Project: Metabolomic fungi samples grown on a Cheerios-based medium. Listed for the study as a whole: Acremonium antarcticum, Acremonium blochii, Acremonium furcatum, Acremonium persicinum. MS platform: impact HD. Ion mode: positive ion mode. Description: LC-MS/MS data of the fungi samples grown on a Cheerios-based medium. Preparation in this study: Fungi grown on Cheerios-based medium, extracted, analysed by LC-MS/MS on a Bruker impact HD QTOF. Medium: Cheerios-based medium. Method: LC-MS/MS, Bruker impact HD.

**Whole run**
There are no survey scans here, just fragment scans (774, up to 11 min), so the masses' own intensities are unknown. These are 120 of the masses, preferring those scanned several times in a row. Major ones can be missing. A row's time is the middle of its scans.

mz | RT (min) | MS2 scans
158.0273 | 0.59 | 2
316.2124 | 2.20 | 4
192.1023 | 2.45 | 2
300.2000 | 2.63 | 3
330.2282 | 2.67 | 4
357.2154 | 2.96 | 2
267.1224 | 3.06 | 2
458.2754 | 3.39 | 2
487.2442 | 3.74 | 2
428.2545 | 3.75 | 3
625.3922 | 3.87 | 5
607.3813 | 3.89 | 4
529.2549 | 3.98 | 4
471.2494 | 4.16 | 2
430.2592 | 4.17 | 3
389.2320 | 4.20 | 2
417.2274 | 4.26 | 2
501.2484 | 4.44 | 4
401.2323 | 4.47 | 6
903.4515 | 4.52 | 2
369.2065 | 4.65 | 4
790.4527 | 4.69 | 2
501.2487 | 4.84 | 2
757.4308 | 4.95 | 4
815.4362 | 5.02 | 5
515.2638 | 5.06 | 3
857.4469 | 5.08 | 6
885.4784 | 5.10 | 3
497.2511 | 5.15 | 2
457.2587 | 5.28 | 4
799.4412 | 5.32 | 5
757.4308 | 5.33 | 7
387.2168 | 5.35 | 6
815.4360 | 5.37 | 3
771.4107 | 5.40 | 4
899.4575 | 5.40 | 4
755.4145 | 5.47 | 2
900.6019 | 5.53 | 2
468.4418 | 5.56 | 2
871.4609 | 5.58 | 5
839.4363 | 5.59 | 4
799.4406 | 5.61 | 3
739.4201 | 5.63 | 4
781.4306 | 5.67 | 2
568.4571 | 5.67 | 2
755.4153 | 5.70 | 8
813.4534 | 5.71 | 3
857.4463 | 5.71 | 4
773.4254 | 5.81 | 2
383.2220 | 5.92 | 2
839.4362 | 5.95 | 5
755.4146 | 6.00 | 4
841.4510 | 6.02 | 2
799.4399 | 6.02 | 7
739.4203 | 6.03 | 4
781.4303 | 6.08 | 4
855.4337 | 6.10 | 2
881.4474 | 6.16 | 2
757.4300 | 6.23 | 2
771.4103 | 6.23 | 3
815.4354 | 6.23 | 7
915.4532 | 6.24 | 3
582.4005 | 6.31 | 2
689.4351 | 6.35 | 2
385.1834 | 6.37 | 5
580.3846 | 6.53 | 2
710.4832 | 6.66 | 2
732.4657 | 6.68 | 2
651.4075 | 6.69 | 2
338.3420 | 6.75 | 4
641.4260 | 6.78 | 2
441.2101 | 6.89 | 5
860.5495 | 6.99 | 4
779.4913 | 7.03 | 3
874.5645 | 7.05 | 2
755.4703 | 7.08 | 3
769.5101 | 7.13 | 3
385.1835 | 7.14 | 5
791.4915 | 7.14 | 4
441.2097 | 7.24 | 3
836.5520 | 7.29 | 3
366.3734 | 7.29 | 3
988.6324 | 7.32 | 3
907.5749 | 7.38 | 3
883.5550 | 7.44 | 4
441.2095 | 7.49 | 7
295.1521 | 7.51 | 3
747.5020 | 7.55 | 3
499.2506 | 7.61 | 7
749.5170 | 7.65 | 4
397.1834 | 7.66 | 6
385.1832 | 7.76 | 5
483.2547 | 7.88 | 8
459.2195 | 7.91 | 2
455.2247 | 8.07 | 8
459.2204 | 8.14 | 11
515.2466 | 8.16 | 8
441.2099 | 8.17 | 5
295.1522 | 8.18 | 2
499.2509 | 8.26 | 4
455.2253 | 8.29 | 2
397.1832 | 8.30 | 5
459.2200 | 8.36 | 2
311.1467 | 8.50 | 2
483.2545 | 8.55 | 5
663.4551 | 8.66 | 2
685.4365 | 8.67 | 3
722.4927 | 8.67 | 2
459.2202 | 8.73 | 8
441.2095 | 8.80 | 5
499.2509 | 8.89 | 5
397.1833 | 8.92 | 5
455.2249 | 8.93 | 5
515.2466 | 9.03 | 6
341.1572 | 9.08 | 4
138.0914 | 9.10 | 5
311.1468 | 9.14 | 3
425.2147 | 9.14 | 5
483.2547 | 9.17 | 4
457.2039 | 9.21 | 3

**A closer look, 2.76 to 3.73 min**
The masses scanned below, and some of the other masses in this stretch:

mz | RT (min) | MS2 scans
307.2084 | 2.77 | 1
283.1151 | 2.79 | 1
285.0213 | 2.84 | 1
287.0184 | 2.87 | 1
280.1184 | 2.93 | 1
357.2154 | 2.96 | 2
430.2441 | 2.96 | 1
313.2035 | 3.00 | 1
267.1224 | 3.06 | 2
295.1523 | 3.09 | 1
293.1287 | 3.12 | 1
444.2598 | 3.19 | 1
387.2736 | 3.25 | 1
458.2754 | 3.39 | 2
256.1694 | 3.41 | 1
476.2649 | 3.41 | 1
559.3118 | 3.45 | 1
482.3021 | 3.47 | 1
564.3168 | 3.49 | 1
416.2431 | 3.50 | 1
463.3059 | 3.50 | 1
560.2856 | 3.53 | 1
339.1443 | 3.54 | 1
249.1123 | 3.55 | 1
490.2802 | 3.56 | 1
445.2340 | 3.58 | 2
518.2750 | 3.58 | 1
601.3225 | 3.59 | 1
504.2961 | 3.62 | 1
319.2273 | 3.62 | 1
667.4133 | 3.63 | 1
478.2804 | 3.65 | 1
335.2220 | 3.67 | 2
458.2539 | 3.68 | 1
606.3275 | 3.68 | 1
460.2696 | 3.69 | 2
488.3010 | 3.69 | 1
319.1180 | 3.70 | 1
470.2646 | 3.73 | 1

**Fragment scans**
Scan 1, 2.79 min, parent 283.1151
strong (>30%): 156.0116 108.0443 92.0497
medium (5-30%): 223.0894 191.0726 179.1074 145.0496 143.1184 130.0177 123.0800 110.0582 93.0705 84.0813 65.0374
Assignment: Best ion formula, uncertain: C14H19O6+. Another ion of the same compound would help confirm this. Much of the strong signal is not assigned to this ion.

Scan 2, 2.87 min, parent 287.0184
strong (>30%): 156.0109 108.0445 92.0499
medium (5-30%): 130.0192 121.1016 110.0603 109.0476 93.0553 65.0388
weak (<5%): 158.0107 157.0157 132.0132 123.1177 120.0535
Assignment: Best ion formula, uncertain: C10H10ClN4O2S+. What was isolated is the M+2 isotope of that ion. Estimated probability 0.52.

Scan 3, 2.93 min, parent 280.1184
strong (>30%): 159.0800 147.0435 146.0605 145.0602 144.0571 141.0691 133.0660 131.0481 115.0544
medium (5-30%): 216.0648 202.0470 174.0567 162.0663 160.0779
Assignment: C14H18NO5+; most likely C14H17NO5 as [M+H]+. No structure assigned. Estimated probability 0.82.
Peak assignments: 115.0544 = C9H7+; 131.0481 = C9H7O+; 141.0691 = C11H9+; 146.0605 = C9H8NO+; 147.0435 = C9H7O2+; 159.0800 = C11H11O+; 216.0648 = C12H10NO3+
Structure candidates for C14H17NO5 [M+H]+, most likely first: C=C1C(O)C2(C(=O)N1OC)C(=CCC)C=CC(=O)C2O: 25%; CCC=C1C=CC(=O)C(O)C12C(=O)N(OC)C1(C)OC21: 11%; something else: 64%

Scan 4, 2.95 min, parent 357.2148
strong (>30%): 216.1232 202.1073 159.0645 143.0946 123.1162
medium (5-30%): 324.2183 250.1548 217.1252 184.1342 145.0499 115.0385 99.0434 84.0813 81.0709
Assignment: Likely magnesium adduct ion: MgC17H34N2O2Cl+. Estimated probability 0.51.

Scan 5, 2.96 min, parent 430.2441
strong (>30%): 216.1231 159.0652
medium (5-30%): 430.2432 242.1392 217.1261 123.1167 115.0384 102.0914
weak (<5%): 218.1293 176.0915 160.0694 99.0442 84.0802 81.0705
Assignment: Likely COC(=O)CCC(=O)OCCN1C(C)(C)CC(OC(=O)CCC(=O)OC)CC1(C)C (C21H35NO8, [M+H]+). Estimated probability 0.78. Class: Carboxylic acids and derivatives.
Peak assignments: 99.0442 = C5H7O2+; 102.0914 = C5H12NO+; 115.0384 = C5H7O3+ (piece *C(=O)CCC(=O)OC); 123.1167 = C9H15+; 159.0652 = C7H11O4+ (piece *CCOC(=O)CCC(=O)OC); 216.1231 = C10H18NO4+; 242.1392 = C12H20NO4+; 430.2432 = precursor
Structure candidates for C21H35NO8 [M+H]+, most likely first: COC(=O)CCC(=O)OCCN1C(C)(C)CC(OC(=O)CCC(=O)OC)CC1(C)C: 78%; something else: 22%

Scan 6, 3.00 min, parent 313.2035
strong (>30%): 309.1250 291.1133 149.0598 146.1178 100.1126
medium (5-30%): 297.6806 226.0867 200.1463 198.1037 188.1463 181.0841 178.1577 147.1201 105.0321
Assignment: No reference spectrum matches. Formula candidates: C16H30N2O2P+ 0.19. By mass alone: 100.1126 C6H14N+.

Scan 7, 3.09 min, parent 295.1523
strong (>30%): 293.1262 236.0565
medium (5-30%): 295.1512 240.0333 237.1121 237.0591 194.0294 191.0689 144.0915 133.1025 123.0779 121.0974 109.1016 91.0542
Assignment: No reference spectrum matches. No confident formula. By mass alone: 109.1016 C8H13+, 91.0542 C7H7+.

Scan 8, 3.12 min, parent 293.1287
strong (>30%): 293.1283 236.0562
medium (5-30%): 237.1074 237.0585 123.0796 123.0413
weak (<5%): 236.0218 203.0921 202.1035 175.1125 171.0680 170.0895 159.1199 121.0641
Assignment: [M+Na]+ of C16H18N2O2; best candidate, uncertain: Quinolactacin A, CCC(C)C1N=C(O)c2c1n(C)c1ccccc1c2=O. A better scan would help confirm this. Estimated probability 0.54.
Peak assignments: 123.0796 = C8H11O+; 175.1125 = C12H15O+; 293.1283 = precursor
Structure candidates for C16H18N2O2 [M+Na]+, most likely first: Quinolactacin A, CCC(C)C1N=C(O)c2c1n(C)c1ccccc1c2=O: 54%; something else: 46%

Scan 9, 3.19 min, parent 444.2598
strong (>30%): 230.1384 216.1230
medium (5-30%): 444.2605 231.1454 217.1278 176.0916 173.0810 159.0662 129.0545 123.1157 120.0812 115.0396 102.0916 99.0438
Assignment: Best ion formula, uncertain: C22H38NO8+. Estimated probability 0.69.
Peak assignments: 99.0438 = C5H7O2+; 102.0916 = C5H12NO+; 115.0396 = C5H7O3+; 120.0812 = C8H10N+; 123.1157 = C9H15+; 129.0545 = C6H9O3+; 173.0810 = C8H13O4+; 176.0916 = C7H14NO4+; 216.1230 = C10H18NO4+; 230.1384 = C11H20NO4+; 444.2605 = precursor
Structure candidates for C22H37NO8 [M+H]+, most likely first: CCOC(=O)CCC(=O)OCCN1C(C)(C)CC(OC(=O)CCC(=O)OC)CC1(C)C (in silico): 12%; something else: 88%

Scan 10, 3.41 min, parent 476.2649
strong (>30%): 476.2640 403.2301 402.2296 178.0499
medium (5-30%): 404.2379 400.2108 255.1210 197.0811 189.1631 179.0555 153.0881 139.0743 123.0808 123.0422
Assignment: Best ion formula, uncertain: C26H38NO7+. Estimated probability 0.81.
Peak assignments: 123.0808 = C8H11O+; 139.0743 = C8H11O2+; 178.0499 = C9H8NO3+; 189.1631 = C14H21+; 197.0811 = C10H13O4+; 255.1210 = C13H19O5+; 400.2108 = C23H30NO5+ (C3H8O2 lost); 402.2296 = C23H32NO5+ (C3H6O2 lost); 476.2640 = precursor

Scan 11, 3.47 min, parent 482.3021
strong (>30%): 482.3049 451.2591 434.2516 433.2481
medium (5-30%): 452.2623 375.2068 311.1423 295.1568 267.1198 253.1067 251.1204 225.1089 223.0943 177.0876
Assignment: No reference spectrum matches. No confident formula. Mass differences fit CH5N to 451.2591.

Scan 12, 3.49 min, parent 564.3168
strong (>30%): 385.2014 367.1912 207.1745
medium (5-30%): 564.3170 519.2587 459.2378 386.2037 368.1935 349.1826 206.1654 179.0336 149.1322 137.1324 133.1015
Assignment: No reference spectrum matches. No confident formula. Mass differences fit C2H7N to 519.2587. By mass alone: 149.1322 C11H17+, 137.1324 C10H17+, 133.1015 C10H13+.

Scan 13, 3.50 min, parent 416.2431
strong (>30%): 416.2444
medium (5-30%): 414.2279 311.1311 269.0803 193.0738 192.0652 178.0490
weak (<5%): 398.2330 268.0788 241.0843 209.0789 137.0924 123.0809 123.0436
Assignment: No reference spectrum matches. No confident formula. Mass differences fit H2O to 398.2330. By mass alone: 123.0809 C8H11O+.

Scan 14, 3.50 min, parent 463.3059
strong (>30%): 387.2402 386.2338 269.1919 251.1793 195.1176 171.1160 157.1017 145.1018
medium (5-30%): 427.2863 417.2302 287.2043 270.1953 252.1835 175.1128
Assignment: Best ion formula, uncertain: C27H43O6+. Estimated probability 0.89.
Peak assignments: 145.1018 = C11H13+; 157.1017 = C12H13+; 171.1160 = C13H15+; 195.1176 = C15H15+; 251.1793 = C19H23+; 427.2863 = C27H39O4+ (2 H2O lost)

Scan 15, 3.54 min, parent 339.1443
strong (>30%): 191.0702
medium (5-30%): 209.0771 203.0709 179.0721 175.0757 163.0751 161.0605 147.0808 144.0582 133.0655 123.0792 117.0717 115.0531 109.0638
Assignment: C17H23O7+; most likely C17H22O7 as [M+H]+. No structure assigned. Estimated probability 0.75.
Peak assignments: 109.0638 = C7H9O+; 115.0531 = C9H7+; 123.0792 = C8H11O+; 133.0655 = C9H9O+; 147.0808 = C10H11O+; 161.0605 = C10H9O2+; 163.0751 = C10H11O2+; 175.0757 = C11H11O2+; 191.0702 = C11H11O3+; 203.0709 = C12H11O3+

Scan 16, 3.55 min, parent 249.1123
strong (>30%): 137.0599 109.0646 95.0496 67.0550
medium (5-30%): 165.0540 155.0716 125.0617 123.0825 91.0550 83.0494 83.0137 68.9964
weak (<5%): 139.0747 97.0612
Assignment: The ion is C14H17O4+. Estimated probability 1.00.
Peak assignments: 67.0550 = C5H7+; 68.9964 = C3HO2+; 83.0137 = C4H3O2+; 83.0494 = C5H7O+; 91.0550 = C7H7+; 95.0496 = C6H7O+; 109.0646 = C7H9O+; 137.0599 = C8H9O2+; 139.0747 = C8H11O2+; 165.0540 = C9H9O3+ (C5H8O lost)

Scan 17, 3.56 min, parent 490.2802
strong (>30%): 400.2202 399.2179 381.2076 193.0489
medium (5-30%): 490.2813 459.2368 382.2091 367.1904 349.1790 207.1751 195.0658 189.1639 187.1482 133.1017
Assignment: The ion is C27H40NO7+. Estimated probability 0.98.
Peak assignments: 133.1017 = C10H13+; 187.1482 = C14H19+; 189.1639 = C14H21+; 193.0489 = C10H9O4+; 195.0658 = C10H11O4+; 207.1751 = C14H23O+; 381.2076 = C24H29O4+; 459.2368 = C26H35O7+ (CH5N lost); 490.2813 = precursor

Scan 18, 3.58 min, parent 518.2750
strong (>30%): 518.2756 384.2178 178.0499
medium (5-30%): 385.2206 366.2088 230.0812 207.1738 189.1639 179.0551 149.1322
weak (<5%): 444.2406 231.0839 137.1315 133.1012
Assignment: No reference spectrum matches. Formula candidates: C28H40NO8+ 0.56. If C28H40NO8+: fragments: 444.2406 C25H34NO6+, 384.2178 C23H30NO4+, 366.2088 C16H32NO8+, 230.0812 C13H12NO3+, 207.1738 C14H23O+, 189.1639 C14H21+, 178.0499 C9H8NO3+, 149.1322 C11H17+, 137.1315 C10H17+, 133.1012 C10H13+.

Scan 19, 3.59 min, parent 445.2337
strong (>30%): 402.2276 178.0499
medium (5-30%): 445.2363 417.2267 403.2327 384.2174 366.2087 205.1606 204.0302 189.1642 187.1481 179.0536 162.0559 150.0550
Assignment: C24H33N2O6+; most likely C24H32N2O6 as [M+H]+. No structure assigned. Estimated probability 0.97. Class: Isoindoles and derivatives.
Peak assignments: 150.0550 = C8H8NO2+; 162.0559 = C9H8NO2+; 178.0499 = C9H8NO3+; 187.1481 = C14H19+; 189.1642 = C14H21+; 204.0302 = C10H6NO4+; 384.2174 = C23H30NO4+ (CH3NO2 lost); 402.2276 = C23H32NO5+ (HNCO lost); 445.2363 = precursor
Structure candidates for C24H32N2O6 [M+H]+, most likely first: CC1CCC2C(C)(C)C(O)C(O)CC2(C)C12Cc1c(O)cc3c(c1O2)CN(C(N)=O)C3=O (in silico): 19%; something else: 81%

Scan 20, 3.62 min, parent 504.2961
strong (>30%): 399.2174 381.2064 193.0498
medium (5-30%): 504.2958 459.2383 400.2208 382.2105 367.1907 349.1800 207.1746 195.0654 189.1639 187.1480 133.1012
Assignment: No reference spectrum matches. No confident formula. Mass differences fit C2H7N to 459.2383. By mass alone: 133.1012 C10H13+.

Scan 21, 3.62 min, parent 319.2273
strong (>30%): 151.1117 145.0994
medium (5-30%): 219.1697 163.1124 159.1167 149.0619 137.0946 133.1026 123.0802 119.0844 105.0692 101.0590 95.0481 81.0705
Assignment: C20H31O3+; most likely C20H30O3 as [M+H]+. No structure assigned. Estimated probability 0.72.
Peak assignments: 81.0705 = C6H9+; 95.0481 = C6H7O+; 101.0590 = C5H9O2+; 105.0692 = C8H9+; 119.0844 = C9H11+; 123.0802 = C8H11O+; 137.0946 = C9H13O+; 151.1117 = C10H15O+; 159.1167 = C12H15+; 163.1124 = C11H15O+

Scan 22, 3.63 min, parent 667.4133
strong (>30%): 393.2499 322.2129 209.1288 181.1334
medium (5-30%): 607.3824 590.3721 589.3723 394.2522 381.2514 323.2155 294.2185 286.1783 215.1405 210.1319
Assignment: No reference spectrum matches. No confident formula.

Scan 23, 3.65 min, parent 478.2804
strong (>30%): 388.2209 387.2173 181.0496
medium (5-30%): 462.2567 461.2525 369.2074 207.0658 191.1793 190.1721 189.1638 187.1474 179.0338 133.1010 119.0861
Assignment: C26H40NO7+; most likely C26H36O7 as [M+NH4]+. No structure assigned. Estimated probability 0.98. Class: Benzofurans.
Peak assignments: 119.0861 = C9H11+; 133.1010 = C10H13+; 179.0338 = C9H7O4+; 181.0496 = C9H9O4+; 187.1474 = C14H19+; 189.1638 = C14H21+; 191.1793 = C14H23+; 207.0658 = C11H11O4+; 369.2074 = C23H29O4+; 387.2173 = C23H31O5+ (C3H9NO2 lost); 461.2525 = C26H37O7+ (NH3 lost)

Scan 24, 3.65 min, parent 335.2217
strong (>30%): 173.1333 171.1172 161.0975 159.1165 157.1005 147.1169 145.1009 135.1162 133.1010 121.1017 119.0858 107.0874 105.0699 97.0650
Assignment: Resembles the [M+H]+ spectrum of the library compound (CC(=O)C1(O)CCC2C3CC=C4CC(=O)CCC4(C)C3C(O)CC21C, m/z 347.2217); the precursor differs by -C. 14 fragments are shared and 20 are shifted. Ion C20H31O4+, neutral C20H30O4. The scaffold is a hypothesis.
Peak assignments: 97.0650 = C6H9O+; 105.0699 = C8H9+; 119.0858 = C9H11+; 121.1017 = C9H13+; 133.1010 = C10H13+; 135.1162 = C10H15+; 145.1009 = C11H13+; 147.1169 = C11H15+; 157.1005 = C12H13+; 159.1165 = C12H15+; 171.1172 = C13H15+; 173.1333 = C13H17+

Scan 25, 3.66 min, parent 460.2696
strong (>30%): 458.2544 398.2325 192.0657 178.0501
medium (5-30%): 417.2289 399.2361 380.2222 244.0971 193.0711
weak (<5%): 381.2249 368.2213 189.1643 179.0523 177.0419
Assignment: Best ion formula, uncertain: C26H38NO6+. Estimated probability 0.73.
Peak assignments: 178.0501 = C9H8NO3+; 192.0657 = C10H10NO3+; 244.0971 = C14H14NO3+; 368.2213 = C23H30NO3+ (C3H8O3 lost); 380.2222 = C24H30NO3+; 398.2325 = C24H32NO4+ (C2H6O2 lost); 417.2289 = C24H33O6+ (C2H5N lost)

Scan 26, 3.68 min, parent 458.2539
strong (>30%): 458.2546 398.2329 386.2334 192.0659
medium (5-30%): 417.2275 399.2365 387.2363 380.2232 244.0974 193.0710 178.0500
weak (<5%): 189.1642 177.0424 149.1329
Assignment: C26H36NO6+; most likely C26H35NO6 as [M+H]+. No structure assigned. Estimated probability 0.99. Class: Isoindoles and derivatives.
Peak assignments: 178.0500 = C9H8NO3+; 192.0659 = C10H10NO3+; 244.0974 = C14H14NO3+; 380.2232 = C24H30NO3+ (C2H6O3 lost); 386.2334 = C23H32NO4+ (C3H4O2 lost); 398.2329 = C24H32NO4+ (C2H4O2 lost); 417.2275 = C24H33O6+ (C2H3N lost); 458.2546 = precursor

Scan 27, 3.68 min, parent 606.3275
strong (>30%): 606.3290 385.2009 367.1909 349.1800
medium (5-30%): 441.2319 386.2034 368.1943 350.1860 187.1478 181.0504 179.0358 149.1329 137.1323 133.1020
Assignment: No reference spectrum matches. No confident formula. By mass alone: 149.1329 C11H17+, 137.1323 C10H17+, 133.1020 C10H13+.

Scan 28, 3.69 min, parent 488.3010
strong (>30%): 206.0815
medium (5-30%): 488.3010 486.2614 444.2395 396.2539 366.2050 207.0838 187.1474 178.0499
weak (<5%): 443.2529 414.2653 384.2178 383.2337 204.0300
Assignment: Best ion formula, uncertain: C28H42NO6+. Estimated probability 0.69.
Peak assignments: 178.0499 = C9H8NO3+; 187.1474 = C14H19+; 206.0815 = C11H12NO3+; 384.2178 = C23H30NO4+; 396.2539 = C25H34NO3+ (C3H8O3 lost); 414.2653 = C25H36NO4+ (C3H6O2 lost); 444.2395 = C25H34NO6+ (C3H8 lost); 488.3010 = precursor

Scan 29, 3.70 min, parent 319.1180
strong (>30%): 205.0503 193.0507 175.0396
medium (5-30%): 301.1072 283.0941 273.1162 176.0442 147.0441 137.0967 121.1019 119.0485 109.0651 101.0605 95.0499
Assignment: C17H19O6+; most likely C17H18O6 as [M+H]+. No structure assigned. Estimated probability 0.74.
Peak assignments: 95.0499 = C6H7O+; 101.0605 = C5H9O2+; 109.0651 = C7H9O+; 119.0485 = C8H7O+; 121.1019 = C9H13+; 137.0967 = C9H13O+; 147.0441 = C9H7O2+; 175.0396 = C10H7O3+; 193.0507 = C10H9O4+; 205.0503 = C11H9O4+; 283.0941 = C17H15O4+ (2 H2O lost); 301.1072 = C17H17O5+ (H2O lost)
Structure candidates for C17H18O6 [M+H]+, most likely first: CC(=CCc1c(O)c2c(c(C)c1C=O)COC2=O)CCC(=O)O: 10%; something else: 90%

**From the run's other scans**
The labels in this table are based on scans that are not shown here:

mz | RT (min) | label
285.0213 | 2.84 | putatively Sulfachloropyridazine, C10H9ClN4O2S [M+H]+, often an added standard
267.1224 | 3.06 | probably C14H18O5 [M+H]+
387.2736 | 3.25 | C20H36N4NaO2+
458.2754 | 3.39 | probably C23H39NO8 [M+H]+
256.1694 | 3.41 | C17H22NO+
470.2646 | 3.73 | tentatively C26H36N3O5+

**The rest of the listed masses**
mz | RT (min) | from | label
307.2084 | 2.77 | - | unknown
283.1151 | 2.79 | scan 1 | tentatively C14H19O6+ (the spectrum may be mixed)
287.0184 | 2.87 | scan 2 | perhaps an isotope peak of C10H10ClN4O2S+
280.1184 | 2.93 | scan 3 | probably C14H17NO5 [M+H]+
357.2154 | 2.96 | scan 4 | probably a magnesium adduct ion
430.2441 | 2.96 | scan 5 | likely COC(=O)CCC(=O)OCCN1C(C)(C)CC(OC(=O)CCC(=O)OC)CC1(C)C, C21H35NO8 [M+H]+, usually a lab contaminant
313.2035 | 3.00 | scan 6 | unknown
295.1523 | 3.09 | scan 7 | unknown
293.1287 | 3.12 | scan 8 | tentatively Quinolactacin A, C16H18N2O2 [M+Na]+
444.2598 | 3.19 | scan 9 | tentatively C22H38NO8+
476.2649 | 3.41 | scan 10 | tentatively C26H38NO7+
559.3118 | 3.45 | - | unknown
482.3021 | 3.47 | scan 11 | unknown
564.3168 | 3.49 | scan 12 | unknown
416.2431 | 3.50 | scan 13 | unknown
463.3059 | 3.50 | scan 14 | tentatively C27H43O6+
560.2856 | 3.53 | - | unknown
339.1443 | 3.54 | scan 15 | probably C17H22O7 [M+H]+
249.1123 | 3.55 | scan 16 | C14H17O4+
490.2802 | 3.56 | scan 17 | C27H40NO7+
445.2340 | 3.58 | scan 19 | probably C24H32N2O6 [M+H]+
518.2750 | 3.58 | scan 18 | unknown
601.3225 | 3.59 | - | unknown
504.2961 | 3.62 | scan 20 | unknown
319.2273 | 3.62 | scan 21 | probably C20H30O3 [M+H]+
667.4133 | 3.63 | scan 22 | unknown
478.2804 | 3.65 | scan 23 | probably C26H36O7 [M+NH4]+
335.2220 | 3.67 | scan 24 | probably C20H30O4 [M+H]+
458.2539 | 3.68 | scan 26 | probably C26H35NO6 [M+H]+
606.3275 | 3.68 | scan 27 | unknown
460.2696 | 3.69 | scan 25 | tentatively C26H38NO6+
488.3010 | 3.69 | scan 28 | tentatively C28H42NO6+
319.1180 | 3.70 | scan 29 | probably C17H18O6 [M+H]+